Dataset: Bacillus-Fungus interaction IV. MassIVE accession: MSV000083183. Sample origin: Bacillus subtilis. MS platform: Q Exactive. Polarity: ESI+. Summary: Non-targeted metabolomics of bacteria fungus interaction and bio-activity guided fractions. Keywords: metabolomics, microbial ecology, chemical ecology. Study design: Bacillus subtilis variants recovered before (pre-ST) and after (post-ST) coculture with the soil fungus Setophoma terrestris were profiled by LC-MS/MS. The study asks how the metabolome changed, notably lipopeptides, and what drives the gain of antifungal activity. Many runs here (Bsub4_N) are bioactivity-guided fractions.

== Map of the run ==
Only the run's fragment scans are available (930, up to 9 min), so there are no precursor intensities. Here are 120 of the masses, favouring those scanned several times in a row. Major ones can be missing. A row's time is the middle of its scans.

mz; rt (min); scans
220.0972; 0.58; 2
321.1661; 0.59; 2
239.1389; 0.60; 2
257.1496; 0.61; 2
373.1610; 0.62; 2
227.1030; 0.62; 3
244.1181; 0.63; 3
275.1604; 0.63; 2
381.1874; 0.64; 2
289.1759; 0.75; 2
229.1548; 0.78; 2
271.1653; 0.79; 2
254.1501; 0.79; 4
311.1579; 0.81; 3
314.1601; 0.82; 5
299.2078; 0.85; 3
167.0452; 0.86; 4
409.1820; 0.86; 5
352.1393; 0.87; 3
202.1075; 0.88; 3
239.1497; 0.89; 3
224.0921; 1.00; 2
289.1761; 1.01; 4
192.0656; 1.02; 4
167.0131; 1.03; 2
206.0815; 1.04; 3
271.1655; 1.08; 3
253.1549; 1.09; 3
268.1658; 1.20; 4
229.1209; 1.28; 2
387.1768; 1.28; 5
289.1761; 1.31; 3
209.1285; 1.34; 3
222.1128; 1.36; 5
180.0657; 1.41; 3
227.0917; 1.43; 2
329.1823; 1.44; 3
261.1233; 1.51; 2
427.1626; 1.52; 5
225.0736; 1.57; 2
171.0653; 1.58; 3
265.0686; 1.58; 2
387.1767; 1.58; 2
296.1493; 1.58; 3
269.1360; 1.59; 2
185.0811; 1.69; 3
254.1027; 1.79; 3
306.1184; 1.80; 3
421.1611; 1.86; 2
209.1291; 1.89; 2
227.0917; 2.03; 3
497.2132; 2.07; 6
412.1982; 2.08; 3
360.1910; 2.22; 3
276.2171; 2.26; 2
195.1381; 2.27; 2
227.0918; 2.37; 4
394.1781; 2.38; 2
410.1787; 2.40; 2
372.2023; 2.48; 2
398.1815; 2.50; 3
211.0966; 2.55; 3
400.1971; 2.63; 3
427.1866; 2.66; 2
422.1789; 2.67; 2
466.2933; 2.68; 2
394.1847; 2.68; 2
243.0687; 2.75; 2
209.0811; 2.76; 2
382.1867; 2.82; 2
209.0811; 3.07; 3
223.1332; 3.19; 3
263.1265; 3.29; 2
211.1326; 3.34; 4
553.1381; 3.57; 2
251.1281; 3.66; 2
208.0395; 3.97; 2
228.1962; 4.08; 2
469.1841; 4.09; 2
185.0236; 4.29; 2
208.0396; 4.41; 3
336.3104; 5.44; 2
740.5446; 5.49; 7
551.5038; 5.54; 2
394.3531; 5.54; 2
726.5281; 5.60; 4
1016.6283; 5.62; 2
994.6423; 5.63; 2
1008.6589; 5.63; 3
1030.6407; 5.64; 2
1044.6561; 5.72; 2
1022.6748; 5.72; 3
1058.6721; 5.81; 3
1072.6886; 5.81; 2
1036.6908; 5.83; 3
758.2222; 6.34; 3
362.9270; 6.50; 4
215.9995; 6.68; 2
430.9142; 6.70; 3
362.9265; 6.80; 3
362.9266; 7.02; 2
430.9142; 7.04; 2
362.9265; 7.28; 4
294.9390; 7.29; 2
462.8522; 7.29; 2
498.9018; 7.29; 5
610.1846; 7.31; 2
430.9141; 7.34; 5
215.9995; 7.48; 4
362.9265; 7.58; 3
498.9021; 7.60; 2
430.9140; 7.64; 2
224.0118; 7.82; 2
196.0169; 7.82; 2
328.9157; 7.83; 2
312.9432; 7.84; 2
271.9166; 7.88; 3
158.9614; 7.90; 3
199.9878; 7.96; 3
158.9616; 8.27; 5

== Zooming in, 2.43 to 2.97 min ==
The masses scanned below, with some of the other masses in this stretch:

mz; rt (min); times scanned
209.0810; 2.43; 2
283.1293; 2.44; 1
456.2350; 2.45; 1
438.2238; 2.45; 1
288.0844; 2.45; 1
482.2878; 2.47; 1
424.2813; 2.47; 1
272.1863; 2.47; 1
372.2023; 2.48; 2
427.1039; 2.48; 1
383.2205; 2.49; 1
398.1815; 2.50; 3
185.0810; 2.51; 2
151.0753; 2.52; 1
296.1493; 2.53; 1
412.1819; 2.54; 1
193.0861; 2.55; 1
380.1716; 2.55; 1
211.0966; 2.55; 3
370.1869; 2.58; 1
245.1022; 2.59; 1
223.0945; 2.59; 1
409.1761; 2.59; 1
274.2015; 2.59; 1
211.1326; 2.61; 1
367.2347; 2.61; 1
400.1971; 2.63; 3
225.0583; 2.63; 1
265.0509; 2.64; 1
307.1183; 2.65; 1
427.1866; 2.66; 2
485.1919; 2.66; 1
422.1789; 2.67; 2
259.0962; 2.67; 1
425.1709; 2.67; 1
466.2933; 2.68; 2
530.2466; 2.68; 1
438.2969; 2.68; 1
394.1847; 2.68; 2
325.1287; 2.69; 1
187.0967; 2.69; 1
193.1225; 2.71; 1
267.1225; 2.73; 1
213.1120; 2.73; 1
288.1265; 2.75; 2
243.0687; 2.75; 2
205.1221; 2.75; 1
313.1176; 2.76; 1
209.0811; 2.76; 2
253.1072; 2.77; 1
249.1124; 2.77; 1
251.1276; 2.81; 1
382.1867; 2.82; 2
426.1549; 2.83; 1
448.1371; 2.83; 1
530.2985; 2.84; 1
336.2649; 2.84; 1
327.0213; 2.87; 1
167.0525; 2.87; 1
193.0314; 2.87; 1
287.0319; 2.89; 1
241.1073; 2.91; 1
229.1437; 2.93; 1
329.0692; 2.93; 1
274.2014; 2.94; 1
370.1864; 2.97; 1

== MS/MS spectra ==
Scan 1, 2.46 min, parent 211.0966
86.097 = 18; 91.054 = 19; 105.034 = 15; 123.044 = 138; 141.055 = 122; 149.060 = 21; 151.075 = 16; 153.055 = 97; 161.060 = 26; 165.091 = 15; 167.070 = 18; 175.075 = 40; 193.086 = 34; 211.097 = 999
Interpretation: C11H15O4+ fits the precursor's mass; [M+H]+ of C11H14O4. Structure not assigned.
Peak formulas, by exact mass: 91.054: C7H7+ (C4H8O4 lost); 105.034: C7H5O+ (C4H10O3 lost); 123.044: C7H7O2+ (C4H8O2 lost); 141.055: C7H9O3+ (C4H6O lost); 149.060: C9H9O2+ (C2H6O2 lost); 151.075: C9H11O2+ (C2H4O2 lost); 153.055: C8H9O3+ (C3H6O lost); 161.060: C10H9O2+; 165.091: C10H13O2+ (CH2O2 lost); 167.070: C9H11O3+ (C2H4O lost); 175.075: C11H11O2+ (2 H2O lost); 193.086: C11H13O3+ (H2O lost); 211.097: C11H15O4+ (precursor)

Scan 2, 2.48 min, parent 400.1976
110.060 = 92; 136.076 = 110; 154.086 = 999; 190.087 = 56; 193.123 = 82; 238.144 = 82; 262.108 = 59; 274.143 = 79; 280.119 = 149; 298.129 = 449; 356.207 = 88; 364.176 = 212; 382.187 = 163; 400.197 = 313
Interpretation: Ion formula probably C19H30NO8+. Confidence 0.62.
Peak formulas, by exact mass: 110.060: C6H8NO+; 136.076: C8H10NO+; 154.086: C8H12NO2+; 190.087: C11H12NO2+; 193.123: C12H17O2+; 238.144: C13H20NO3+ (C6H10O5 lost); 280.119: C14H18NO5+ (C5H12O3 lost); 298.129: C14H20NO6+ (C5H10O2 lost); 356.207: C18H30NO6+ (CO2 lost); 364.176: C19H26NO6+ (2 H2O lost); 382.187: C19H28NO7+ (H2O lost); 400.197: C19H30NO8+ (precursor)

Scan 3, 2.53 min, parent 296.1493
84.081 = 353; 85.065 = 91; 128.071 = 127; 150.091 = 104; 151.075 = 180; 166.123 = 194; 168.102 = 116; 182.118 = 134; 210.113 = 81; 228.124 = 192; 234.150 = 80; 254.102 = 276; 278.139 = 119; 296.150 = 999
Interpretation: The ion is C15H22NO5+. Confidence 0.94.
Peak formulas, by exact mass: 84.081: C5H10N+; 85.065: C5H9O+; 128.071: C6H10NO2+ (C9H12O3 lost); 150.091: C9H12NO+ (C6H10O4 lost); 151.075: C9H11O2+ (C6H11NO3 lost); 166.123: C10H16NO+ (C5H6O4 lost); 168.102: C9H14NO2+ (C6H8O3 lost); 182.118: C10H16NO2+ (C5H6O3 lost); 210.113: C11H16NO3+ (C4H6O2 lost); 228.124: C11H18NO4+ (C4H4O lost); 254.102: C12H16NO5+ (C3H6 lost); 278.139: C15H20NO4+ (H2O lost); 296.150: C15H22NO5+ (precursor)

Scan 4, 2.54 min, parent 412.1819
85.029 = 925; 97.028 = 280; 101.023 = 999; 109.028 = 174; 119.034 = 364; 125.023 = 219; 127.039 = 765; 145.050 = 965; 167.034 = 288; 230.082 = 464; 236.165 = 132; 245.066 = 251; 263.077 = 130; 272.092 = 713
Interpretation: C16H30NO11+; most likely C16H26O11 as [M+NH4]+. No structure assigned. Confidence 0.99.
Peak formulas, by exact mass: 85.029: C4H5O2+; 97.028: C5H5O2+; 101.023: C4H5O3+; 109.028: C6H5O2+; 119.034: C4H7O4+; 125.023: C6H5O3+; 127.039: C6H7O3+; 145.050: C6H9O4+; 167.034: C8H7O4+; 236.165: C14H22NO2+; 263.077: C10H15O8+ (C6H15NO3 lost)

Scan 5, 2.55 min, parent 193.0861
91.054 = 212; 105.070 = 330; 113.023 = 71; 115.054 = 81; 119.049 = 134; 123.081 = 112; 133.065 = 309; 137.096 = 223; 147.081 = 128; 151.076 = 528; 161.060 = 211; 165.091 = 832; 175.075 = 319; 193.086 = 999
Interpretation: Comes out with scan 1, and the two masses fit one molecule, C11H14O4, as [M+H]+ there and [M+H-H2O]+ here. The ion is then C11H13O3+.
Peak formulas, by exact mass: 91.054: C7H7+ (C4H6O3 lost); 105.070: C8H9+ (C3H4O3 lost); 113.023: C5H5O3+ (C6H8 lost); 115.054: C9H7+ (C2H6O3 lost); 119.049: C8H7O+ (C3H6O2 lost); 123.081: C8H11O+ (C3H2O2 lost); 133.065: C9H9O+ (C2H4O2 lost); 137.096: C9H13O+ (C2O2 lost); 147.081: C10H11O+ (CH2O2 lost); 151.076: C9H11O2+ (C2H2O lost); 161.060: C10H9O2+ (CH4O lost); 165.091: C10H13O2+ (CO lost); 175.075: C11H11O2+ (H2O lost); 193.086: C11H13O3+ (precursor)

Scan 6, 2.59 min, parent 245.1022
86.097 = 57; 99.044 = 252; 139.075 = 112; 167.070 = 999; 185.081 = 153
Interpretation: C11H17O6+; most likely C11H16O6 as [M+H]+. No structure assigned. Confidence 0.98.
Peak formulas, by exact mass: 99.044: C5H7O2+ (C6H10O4 lost); 139.075: C8H11O2+ (C3H6O4 lost); 167.070: C9H11O3+ (C2H6O3 lost); 185.081: C9H13O4+ (C2H4O2 lost)

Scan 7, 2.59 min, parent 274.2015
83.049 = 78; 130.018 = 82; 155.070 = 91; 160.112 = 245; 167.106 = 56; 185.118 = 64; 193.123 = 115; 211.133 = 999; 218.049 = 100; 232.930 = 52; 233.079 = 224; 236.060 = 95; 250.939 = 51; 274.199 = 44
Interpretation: The ion is C14H28NO4+. Confidence 0.91.
Peak formulas, by exact mass: 83.049: C5H7O+ (C9H21NO3 lost); 160.112: C11H14N+; 185.118: C10H17O3+ (C4H11NO lost); 193.123: C12H17O2+; 211.133: C12H19O3+; 274.199: C14H28NO4+ (precursor)

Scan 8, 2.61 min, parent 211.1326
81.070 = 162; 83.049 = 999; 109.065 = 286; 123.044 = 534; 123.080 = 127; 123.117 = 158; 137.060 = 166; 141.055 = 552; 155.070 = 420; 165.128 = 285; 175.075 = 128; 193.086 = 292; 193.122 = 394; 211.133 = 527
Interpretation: The ion is C12H19O3+. Confidence 1.00.
Peak formulas, by exact mass: 81.070: C6H9+ (C6H10O3 lost); 83.049: C5H7O+ (C7H12O2 lost); 109.065: C7H9O+ (C5H10O2 lost); 123.044: C7H7O2+ (C5H12O lost); 123.080: C8H11O+ (C4H8O2 lost); 123.117: C9H15+ (C3H4O3 lost); 137.060: C8H9O2+ (C4H10O lost); 141.055: C7H9O3+ (C5H10 lost); 155.070: C8H11O3+ (C4H8 lost); 165.128: C11H17O+ (CH2O2 lost); 193.122: C12H17O2+ (H2O lost); 211.133: C12H19O3+ (precursor)

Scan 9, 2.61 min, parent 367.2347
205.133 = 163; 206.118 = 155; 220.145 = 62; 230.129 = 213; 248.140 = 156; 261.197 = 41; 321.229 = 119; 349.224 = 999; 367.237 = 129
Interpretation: Ion formula probably C18H31N4O4+. Confidence 0.51.
Peak formulas, by exact mass: 205.133: C12H17N2O+ (C6H14N2O3 lost); 206.118: C12H16NO2+ (C6H15N3O2 lost); 220.145: C12H18N3O+ (C6H13NO3 lost); 248.140: C13H18N3O2+ (C5H13NO2 lost); 261.197: C16H25N2O+ (C2H6N2O3 lost); 321.229: C17H29N4O2+ (CH2O2 lost); 349.224: C18H29N4O3+ (H2O lost); 367.237: C18H31N4O4+ (precursor)

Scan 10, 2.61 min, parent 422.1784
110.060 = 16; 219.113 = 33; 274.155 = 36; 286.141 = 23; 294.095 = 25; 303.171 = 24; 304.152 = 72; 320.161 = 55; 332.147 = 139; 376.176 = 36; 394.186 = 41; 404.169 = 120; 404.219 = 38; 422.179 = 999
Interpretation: C19H29NNaO8+; most likely C19H29NO8 as [M+Na]+. No structure assigned. This ion alone may not settle the call. Confidence 0.86.
Peak formulas, by exact mass: 110.060: C6H8NO+; 274.155: C15H23NaO3+•; 286.141: C15H21NNaO3+ (C4H8O5 lost); 294.095: C12H17NNaO6+ (C7H12O2 lost); 304.152: C15H23NNaO4+ (C4H6O4 lost); 332.147: C16H23NNaO5+ (C3H6O3 lost); 394.186: C18H29NNaO7+ (CO lost); 404.169: C19H27NNaO7+ (H2O lost); 422.179: C19H29NNaO8+ (precursor)

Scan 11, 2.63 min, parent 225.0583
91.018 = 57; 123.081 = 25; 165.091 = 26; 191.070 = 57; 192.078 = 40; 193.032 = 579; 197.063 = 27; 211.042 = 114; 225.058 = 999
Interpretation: Ion formula probably C11H13O3S+. Confidence 0.73.
Peak formulas, by exact mass: 123.081: C8H11O+ (C3H2O2S lost); 165.091: C10H13O2+ (COS lost); 191.070: C11H11O3+ (H2S lost); 193.032: C10H9O2S+ (CH4O lost); 197.063: C10H13O2S+ (CO lost); 211.042: C10H11O3S+ (CH2 lost); 225.058: C11H13O3S+ (precursor)

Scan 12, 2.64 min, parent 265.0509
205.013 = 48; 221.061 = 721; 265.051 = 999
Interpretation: C11H14NaO4S+; most likely C11H14O4S as [M+Na]+. No structure assigned. This ion alone may not settle the call. Confidence 0.92.
Peak formulas, by exact mass: 221.061: C10H14NaO2S+ (CO2 lost); 265.051: C11H14NaO4S+ (precursor)

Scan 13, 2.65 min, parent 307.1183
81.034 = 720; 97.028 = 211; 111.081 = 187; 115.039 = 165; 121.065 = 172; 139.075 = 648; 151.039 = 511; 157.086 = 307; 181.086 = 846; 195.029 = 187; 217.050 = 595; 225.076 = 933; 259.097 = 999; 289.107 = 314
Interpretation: The ion is C16H19O6+. Confidence 1.00.
Peak formulas, by exact mass: 81.034: C5H5O+; 97.028: C5H5O2+; 111.081: C7H11O+ (C9H8O5 lost); 115.039: C5H7O3+ (C11H12O3 lost); 121.065: C8H9O+ (C8H10O5 lost); 139.075: C8H11O2+ (C8H8O4 lost); 151.039: C8H7O3+ (C8H12O3 lost); 157.086: C8H13O3+ (C8H6O3 lost); 181.086: C10H13O3+ (C6H6O3 lost); 195.029: C9H7O5+ (C7H12O lost); 217.050: C12H9O4+ (C4H10O2 lost); 225.076: C11H13O5+ (C5H6O lost); 259.097: C15H15O4+ (CH4O2 lost); 289.107: C16H17O5+ (H2O lost)

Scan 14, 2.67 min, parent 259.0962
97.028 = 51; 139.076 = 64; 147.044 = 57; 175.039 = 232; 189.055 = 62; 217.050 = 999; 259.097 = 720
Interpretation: The ion is C15H15O4+. Confidence 0.94.
Peak formulas, by exact mass: 97.028: C5H5O2+ (C10H10O2 lost); 139.076: C8H11O2+ (C7H4O2 lost); 147.044: C9H7O2+ (C6H8O2 lost); 175.039: C10H7O3+ (C5H8O lost); 189.055: C11H9O3+ (C4H6O lost); 217.050: C12H9O4+ (C3H6 lost); 259.097: C15H15O4+ (precursor)
Chance of each structure for C15H14O4 [M+H]+: 10% 4-propan-2-yl-3,4-dihydropyrano[3,2-c]chromene-2,5-dione, CC(C)C1CC(=O)Oc2c1c(=O)oc1ccccc21; 90% none of these

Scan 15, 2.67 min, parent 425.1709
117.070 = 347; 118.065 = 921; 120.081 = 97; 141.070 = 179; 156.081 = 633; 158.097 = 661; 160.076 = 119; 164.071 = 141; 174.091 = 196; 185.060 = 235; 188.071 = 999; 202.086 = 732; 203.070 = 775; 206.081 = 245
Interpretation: The ion is C23H25N2O6+. Confidence 0.96. Likely class: Carboxylic acids and derivatives.
Peak formulas, by exact mass: 117.070: C9H9+; 118.065: C8H8N+; 120.081: C8H10N+; 141.070: C11H9+; 156.081: C11H10N+; 158.097: C11H12N+; 160.076: C10H10NO+; 164.071: C9H10NO2+; 174.091: C11H12NO+; 185.060: C12H9O2+; 188.071: C11H10NO2+; 202.086: C12H12NO2+; 203.070: C12H11O3+; 206.081: C11H12NO3+

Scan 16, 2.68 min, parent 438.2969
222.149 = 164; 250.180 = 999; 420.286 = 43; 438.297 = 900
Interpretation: The ion is C23H40N3O5+. Confidence 0.97.
Peak formulas, by exact mass: 222.149: C13H20NO2+; 250.180: C15H24NO2+ (C8H16N2O3 lost); 420.286: C23H38N3O4+ (H2O lost); 438.297: C23H40N3O5+ (precursor)

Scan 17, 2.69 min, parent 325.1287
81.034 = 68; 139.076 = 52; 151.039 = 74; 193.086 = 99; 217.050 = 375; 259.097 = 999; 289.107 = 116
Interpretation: The ion is C16H21O7+. Confidence 0.99.
Peak formulas, by exact mass: 81.034: C5H5O+; 139.076: C8H11O2+ (C8H10O5 lost); 151.039: C8H7O3+ (C8H14O4 lost); 193.086: C11H13O3+ (C5H8O4 lost); 259.097: C15H15O4+; 289.107: C16H17O5+ (2 H2O lost)

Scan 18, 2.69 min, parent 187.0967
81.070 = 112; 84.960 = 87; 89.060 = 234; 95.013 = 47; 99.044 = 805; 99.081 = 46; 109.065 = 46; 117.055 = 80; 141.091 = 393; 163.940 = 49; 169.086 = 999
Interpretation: C9H15O4+; most likely C9H14O4 as [M+H]+. No structure assigned. Confidence 0.92.
Peak formulas, by exact mass: 81.070: C6H9+ (C3H6O4 lost); 89.060: C4H9O2+ (C5H6O2 lost); 95.013: C5H3O2+; 99.044: C5H7O2+ (C4H8O2 lost); 99.081: C6H11O+ (C3H4O3 lost); 109.065: C7H9O+ (C2H6O3 lost); 117.055: C5H9O3+ (C4H6O lost); 141.091: C8H13O2+ (CH2O2 lost); 169.086: C9H13O3+ (H2O lost)
Chance of each structure for C9H14O4 [M+H]+: 8% COC1=C(C)C(O)(C(C)C)OC1=O (in silico); 7% COC1=C(C)C(=O)OC1(O)C(C)C (in silico); 85% none of these

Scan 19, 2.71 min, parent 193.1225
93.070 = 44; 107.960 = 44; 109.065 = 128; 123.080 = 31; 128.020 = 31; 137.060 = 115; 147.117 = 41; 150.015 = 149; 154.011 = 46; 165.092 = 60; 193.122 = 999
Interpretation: The ion is C12H17O2+. Confidence 0.99.
Peak formulas, by exact mass: 93.070: C7H9+ (C5H8O2 lost); 109.065: C7H9O+ (C5H8O lost); 123.080: C8H11O+ (C4H6O lost); 137.060: C8H9O2+ (C4H8 lost); 147.117: C11H15+ (CH2O2 lost); 165.092: C10H13O2+ (C2H4 lost); 193.122: C12H17O2+ (precursor)
Chance of each structure for C12H16O2 [M+H]+: 11% 2,2,5-trimethyl-3,4-dihydrochromen-6-ol, Cc1c(O)ccc2c1CCC(C)(C)O2; 6% 2,2,8-trimethyl-3,4-dihydrochromen-6-ol, Cc1cc(O)cc2c1OC(C)(C)CC2; 5% 2,2,6-trimethyl-3,4-dihydrochromen-7-ol, Cc1cc2c(cc1O)OC(C)(C)CC2; 78% none of these

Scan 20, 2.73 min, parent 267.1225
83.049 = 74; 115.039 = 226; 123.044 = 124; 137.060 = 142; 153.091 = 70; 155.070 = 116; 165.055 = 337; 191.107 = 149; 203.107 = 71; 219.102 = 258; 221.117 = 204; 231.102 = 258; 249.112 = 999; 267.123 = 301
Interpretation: The ion is C14H19O5+. Confidence 1.00.
Peak formulas, by exact mass: 83.049: C5H7O+ (C9H12O4 lost); 115.039: C5H7O3+ (C9H12O2 lost); 123.044: C7H7O2+ (C7H12O3 lost); 137.060: C8H9O2+ (C6H10O3 lost); 153.091: C9H13O2+ (C5H6O3 lost); 155.070: C8H11O3+ (C6H8O2 lost); 165.055: C9H9O3+ (C5H10O2 lost); 191.107: C12H15O2+ (C2H4O3 lost); 203.107: C13H15O2+ (CH2O2 + H2O lost); 219.102: C13H15O3+ (CH4O2 lost); 221.117: C13H17O3+ (CH2O2 lost); 231.102: C14H15O3+ (2 H2O lost); 249.112: C14H17O4+ (H2O lost); 267.123: C14H19O5+ (precursor)

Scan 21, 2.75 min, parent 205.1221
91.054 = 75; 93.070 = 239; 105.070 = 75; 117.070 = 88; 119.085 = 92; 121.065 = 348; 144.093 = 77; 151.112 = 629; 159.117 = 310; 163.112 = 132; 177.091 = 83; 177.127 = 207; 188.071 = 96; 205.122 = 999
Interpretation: The ion is C13H17O2+. Confidence 0.99.
Peak formulas, by exact mass: 91.054: C7H7+ (C6H10O2 lost); 93.070: C7H9+ (C6H8O2 lost); 105.070: C8H9+ (C5H8O2 lost); 117.070: C9H9+ (C4H8O2 lost); 119.085: C9H11+ (C4H6O2 lost); 121.065: C8H9O+ (C5H8O lost); 144.093: C11H12+•; 151.112: C10H15O+ (C3H2O lost); 159.117: C12H15+ (CH2O2 lost); 163.112: C11H15O+ (C2H2O lost); 177.091: C11H13O2+ (C2H4 lost); 177.127: C12H17O+ (CO lost); 205.122: C13H17O2+ (precursor)

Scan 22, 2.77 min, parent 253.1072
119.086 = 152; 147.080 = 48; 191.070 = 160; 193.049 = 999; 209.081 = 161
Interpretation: C13H17O5+; most likely C13H16O5 as [M+H]+. No structure assigned. Confidence 0.99.
Peak formulas, by exact mass: 119.086: C9H11+ (C4H6O5 lost); 147.080: C10H11O+ (C3H6O4 lost); 191.070: C11H11O3+ (C2H6O2 lost); 193.049: C10H9O4+ (C3H8O lost); 209.081: C11H13O4+ (C2H4O lost)
Chance of each structure for C13H16O5 [M+H]+: 50% 4-(3-hydroxybutanoyl)-3-methoxy-5-methylbenzoic acid, COc1cc(C(=O)O)cc(C)c1C(=O)CC(C)O; 3% Pyrenochaetic acid E, COc1cc(C(=O)O)cc(C)c1C(=O)CCCO; 47% none of these

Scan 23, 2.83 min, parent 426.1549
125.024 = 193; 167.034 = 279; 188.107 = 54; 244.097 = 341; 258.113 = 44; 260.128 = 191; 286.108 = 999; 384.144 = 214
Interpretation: The ion is C23H24NO7+. Confidence 0.97.
Peak formulas, by exact mass: 125.024: C6H5O3+; 167.034: C8H7O4+; 188.107: C12H14NO+; 244.097: C14H14NO3+ (C9H10O4 lost); 258.113: C15H16NO3+ (C8H8O4 lost); 260.128: C15H18NO3+ (C8H6O4 lost); 286.108: C16H16NO4+ (C7H8O3 lost); 384.144: C21H22NO6+ (C2H2O lost)

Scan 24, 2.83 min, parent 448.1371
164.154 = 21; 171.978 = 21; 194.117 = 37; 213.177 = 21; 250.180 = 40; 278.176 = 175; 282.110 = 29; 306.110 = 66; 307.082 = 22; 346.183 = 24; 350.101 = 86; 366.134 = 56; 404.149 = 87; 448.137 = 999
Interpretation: C23H23NNaO7+; most likely C23H23NO7 as [M+Na]+. No structure assigned. This ion alone may not settle the call. Confidence 0.79.
Peak formulas, by exact mass: 194.117: C11H16NO2+; 282.110: C15H17NNaO3+ (C8H6O4 lost); 306.110: C17H17NNaO3+ (C6H6O4 lost); 307.082: C15H15O7+ (C8H8NNa lost); 350.101: C18H17NNaO5+ (C5H6O2 lost); 366.134: C21H20NO5+ (C2H3NaO2 lost); 404.149: C22H23NNaO5+ (CO2 lost); 448.137: C23H23NNaO7+ (precursor)

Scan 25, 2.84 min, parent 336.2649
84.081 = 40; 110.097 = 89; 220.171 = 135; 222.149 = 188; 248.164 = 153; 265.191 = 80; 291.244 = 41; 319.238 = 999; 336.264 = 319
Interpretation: C19H34N3O2+; most likely C19H33N3O2 as [M+H]+. No structure assigned. Confidence 0.73.
Peak formulas, by exact mass: 84.081: C5H10N+; 110.097: C7H12N+; 220.171: C14H22NO+ (C5H12N2O lost); 222.149: C13H20NO2+ (C6H14N2 lost); 248.164: C15H22NO2+ (C4H12N2 lost); 265.191: C15H25N2O2+ (C4H9N lost); 291.244: C18H31N2O+ (CH3NO lost); 319.238: C19H31N2O2+ (NH3 lost); 336.264: C19H34N3O2+ (precursor)

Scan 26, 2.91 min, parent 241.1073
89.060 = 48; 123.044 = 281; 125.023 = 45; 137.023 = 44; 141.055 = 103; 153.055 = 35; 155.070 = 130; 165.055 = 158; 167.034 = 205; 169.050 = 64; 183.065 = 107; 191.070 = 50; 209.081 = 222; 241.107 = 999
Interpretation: C12H17O5+; most likely C12H16O5 as [M+H]+. No structure assigned. Confidence 0.95.
Peak formulas, by exact mass: 89.060: C4H9O2+ (C8H8O3 lost); 123.044: C7H7O2+ (C5H10O3 lost); 125.023: C6H5O3+ (C6H12O2 lost); 137.023: C7H5O3+ (C5H12O2 lost); 141.055: C7H9O3+ (C5H8O2 lost); 153.055: C8H9O3+ (C4H8O2 lost); 155.070: C8H11O3+ (C4H6O2 lost); 165.055: C9H9O3+ (C3H8O2 lost); 167.034: C8H7O4+ (C4H10O lost); 169.050: C8H9O4+ (C4H8O lost); 183.065: C9H11O4+ (C3H6O lost); 191.070: C11H11O3+; 209.081: C11H13O4+ (CH4O lost); 241.107: C12H17O5+ (precursor)
Chance of each structure for C12H16O5 [M+H]+: 10% Pyrenocine E, COc1cc(=O)oc(C)c1C(=O)CC(C)OC; 6% 5-methoxycochlione B, COC1C2=C(OC(C)(C)CC2=O)C2OC2C1O; 84% none of these

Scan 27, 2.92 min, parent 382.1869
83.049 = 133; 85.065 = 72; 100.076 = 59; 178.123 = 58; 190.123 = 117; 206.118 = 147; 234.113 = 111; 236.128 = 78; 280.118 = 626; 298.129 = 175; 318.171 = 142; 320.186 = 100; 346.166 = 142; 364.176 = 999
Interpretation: C19H28NO7+; most likely C19H27NO7 as [M+H]+. No structure assigned. Confidence 0.85.
Peak formulas, by exact mass: 83.049: C5H7O+; 85.065: C5H9O+; 100.076: C5H10NO+; 178.123: C11H16NO+; 190.123: C12H16NO+ (C7H12O6 lost); 206.118: C12H16NO2+ (C7H12O5 lost); 234.113: C13H16NO3+ (C6H12O4 lost); 236.128: C13H18NO3+ (C6H10O4 lost); 280.118: C14H18NO5+ (C5H10O2 lost); 298.129: C14H20NO6+ (C5H8O lost); 318.171: C18H24NO4+ (CH2O2 + H2O lost); 320.186: C18H26NO4+ (CH2O3 lost); 346.166: C19H24NO5+ (2 H2O lost); 364.176: C19H26NO6+ (H2O lost)

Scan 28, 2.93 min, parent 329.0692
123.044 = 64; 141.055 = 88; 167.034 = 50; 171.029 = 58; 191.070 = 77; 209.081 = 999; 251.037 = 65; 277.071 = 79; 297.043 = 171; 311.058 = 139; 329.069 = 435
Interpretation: The ion is C14H17O7S+. Confidence 0.98.
Peak formulas, by exact mass: 123.044: C7H7O2+; 141.055: C7H9O3+ (C7H8O4S lost); 167.034: C8H7O4+ (C6H10O3S lost); 171.029: C7H7O5+ (C7H10O2S lost); 191.070: C11H11O3+ (C3H6O4S lost); 209.081: C11H13O4+ (C3H4O3S lost); 251.037: C12H11O4S+ (C2H6O3 lost); 277.071: C14H13O6+; 297.043: C13H13O6S+ (CH4O lost); 311.058: C14H15O6S+ (H2O lost); 329.069: C14H17O7S+ (precursor)

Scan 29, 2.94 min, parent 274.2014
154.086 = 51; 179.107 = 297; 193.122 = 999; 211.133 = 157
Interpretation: C14H28NO4+; most likely C14H24O4 as [M+NH4]+. No structure assigned. Confidence 0.89.
Peak formulas, by exact mass: 179.107: C11H15O2+; 193.122: C12H17O2+; 211.133: C12H19O3+

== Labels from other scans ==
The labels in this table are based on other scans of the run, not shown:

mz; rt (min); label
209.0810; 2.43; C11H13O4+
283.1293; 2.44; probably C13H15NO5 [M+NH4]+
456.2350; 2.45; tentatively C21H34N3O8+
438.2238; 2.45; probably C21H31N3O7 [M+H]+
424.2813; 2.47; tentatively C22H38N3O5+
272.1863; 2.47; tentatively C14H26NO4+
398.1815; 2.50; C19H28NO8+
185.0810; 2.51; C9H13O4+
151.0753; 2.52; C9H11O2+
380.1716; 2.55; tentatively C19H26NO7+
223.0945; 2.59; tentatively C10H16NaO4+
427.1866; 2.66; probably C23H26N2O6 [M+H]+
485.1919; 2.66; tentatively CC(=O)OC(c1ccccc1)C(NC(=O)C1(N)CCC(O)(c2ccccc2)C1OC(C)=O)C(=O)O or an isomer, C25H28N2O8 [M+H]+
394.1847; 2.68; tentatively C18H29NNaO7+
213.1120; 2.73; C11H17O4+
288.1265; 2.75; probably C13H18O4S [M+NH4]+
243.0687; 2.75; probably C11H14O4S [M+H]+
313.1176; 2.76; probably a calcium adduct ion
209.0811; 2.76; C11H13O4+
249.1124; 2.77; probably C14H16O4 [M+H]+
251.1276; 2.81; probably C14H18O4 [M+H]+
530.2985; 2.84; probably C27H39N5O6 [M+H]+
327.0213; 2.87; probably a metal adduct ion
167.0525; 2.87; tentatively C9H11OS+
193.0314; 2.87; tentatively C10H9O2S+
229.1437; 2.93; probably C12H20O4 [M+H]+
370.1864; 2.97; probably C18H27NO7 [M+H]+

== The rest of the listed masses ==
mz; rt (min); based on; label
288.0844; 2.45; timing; probably [M+Na]+ of the molecule that gives 283.1293 (C13H15NO5)
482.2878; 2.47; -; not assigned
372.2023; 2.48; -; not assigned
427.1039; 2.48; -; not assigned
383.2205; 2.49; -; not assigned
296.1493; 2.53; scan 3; C15H22NO5+
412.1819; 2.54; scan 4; probably C16H26O11 [M+NH4]+
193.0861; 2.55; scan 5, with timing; probably [M+H-H2O]+ of the molecule that gives 211.0966 (C11H14O4)
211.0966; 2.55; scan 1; probably C11H14O4 [M+H]+
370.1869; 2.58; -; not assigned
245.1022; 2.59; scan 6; probably C11H16O6 [M+H]+
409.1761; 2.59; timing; probably [M+H-H2O]+ of the molecule that gives 427.1866 (C23H26N2O6)
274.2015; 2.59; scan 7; C14H28NO4+
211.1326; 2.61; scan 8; C12H19O3+
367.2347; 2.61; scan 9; tentatively C18H31N4O4+
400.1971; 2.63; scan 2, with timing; probably [M+H]+ of the molecule that gives 422.1789 (C19H29NO8)
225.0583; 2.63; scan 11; tentatively C11H13O3S+
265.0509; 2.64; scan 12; probably C11H14O4S [M+Na]+
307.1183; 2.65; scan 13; C16H19O6+
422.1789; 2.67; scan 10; probably C19H29NO8 [M+Na]+
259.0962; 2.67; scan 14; C15H15O4+
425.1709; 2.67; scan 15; C23H25N2O6+
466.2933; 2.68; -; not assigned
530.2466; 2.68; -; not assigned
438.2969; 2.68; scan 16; C23H40N3O5+
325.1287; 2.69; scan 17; C16H21O7+
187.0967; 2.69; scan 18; probably C9H14O4 [M+H]+
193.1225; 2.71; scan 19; C12H17O2+
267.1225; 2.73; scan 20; C14H19O5+
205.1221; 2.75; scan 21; C13H17O2+
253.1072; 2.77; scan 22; probably C13H16O5 [M+H]+
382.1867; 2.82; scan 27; probably C19H27NO7 [M+H]+
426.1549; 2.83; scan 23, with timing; probably [M+H]+ of the molecule that gives 448.1371 (C23H23NO7)
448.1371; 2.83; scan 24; probably C23H23NO7 [M+Na]+
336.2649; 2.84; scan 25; probably C19H33N3O2 [M+H]+
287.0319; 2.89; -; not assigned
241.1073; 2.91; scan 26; probably C12H16O5 [M+H]+
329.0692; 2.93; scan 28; C14H17O7S+
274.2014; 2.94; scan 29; probably C14H24O4 [M+NH4]+

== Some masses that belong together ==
- At 2.44 min, 2 masses probably come from one molecule, C13H15NO5: 283.1293 [M+NH4]+ and 288.0844 [M+Na]+.
- At 2.55 min, 2 masses probably come from one molecule, C11H14O4: 211.0966 [M+H]+ and 193.0861 [M+H-H2O]+.
- At 2.66 min, 2 masses probably come from one molecule, C23H26N2O6: 427.1866 [M+H]+ and 409.1761 [M+H-H2O]+.
- At 2.67 min, 2 masses probably come from one molecule, C19H29NO8: 422.1789 [M+Na]+ and 400.1971 [M+H]+.
- At 2.83 min, 2 masses probably come from one molecule, C23H23NO7: 448.1371 [M+Na]+ and 426.1549 [M+H]+.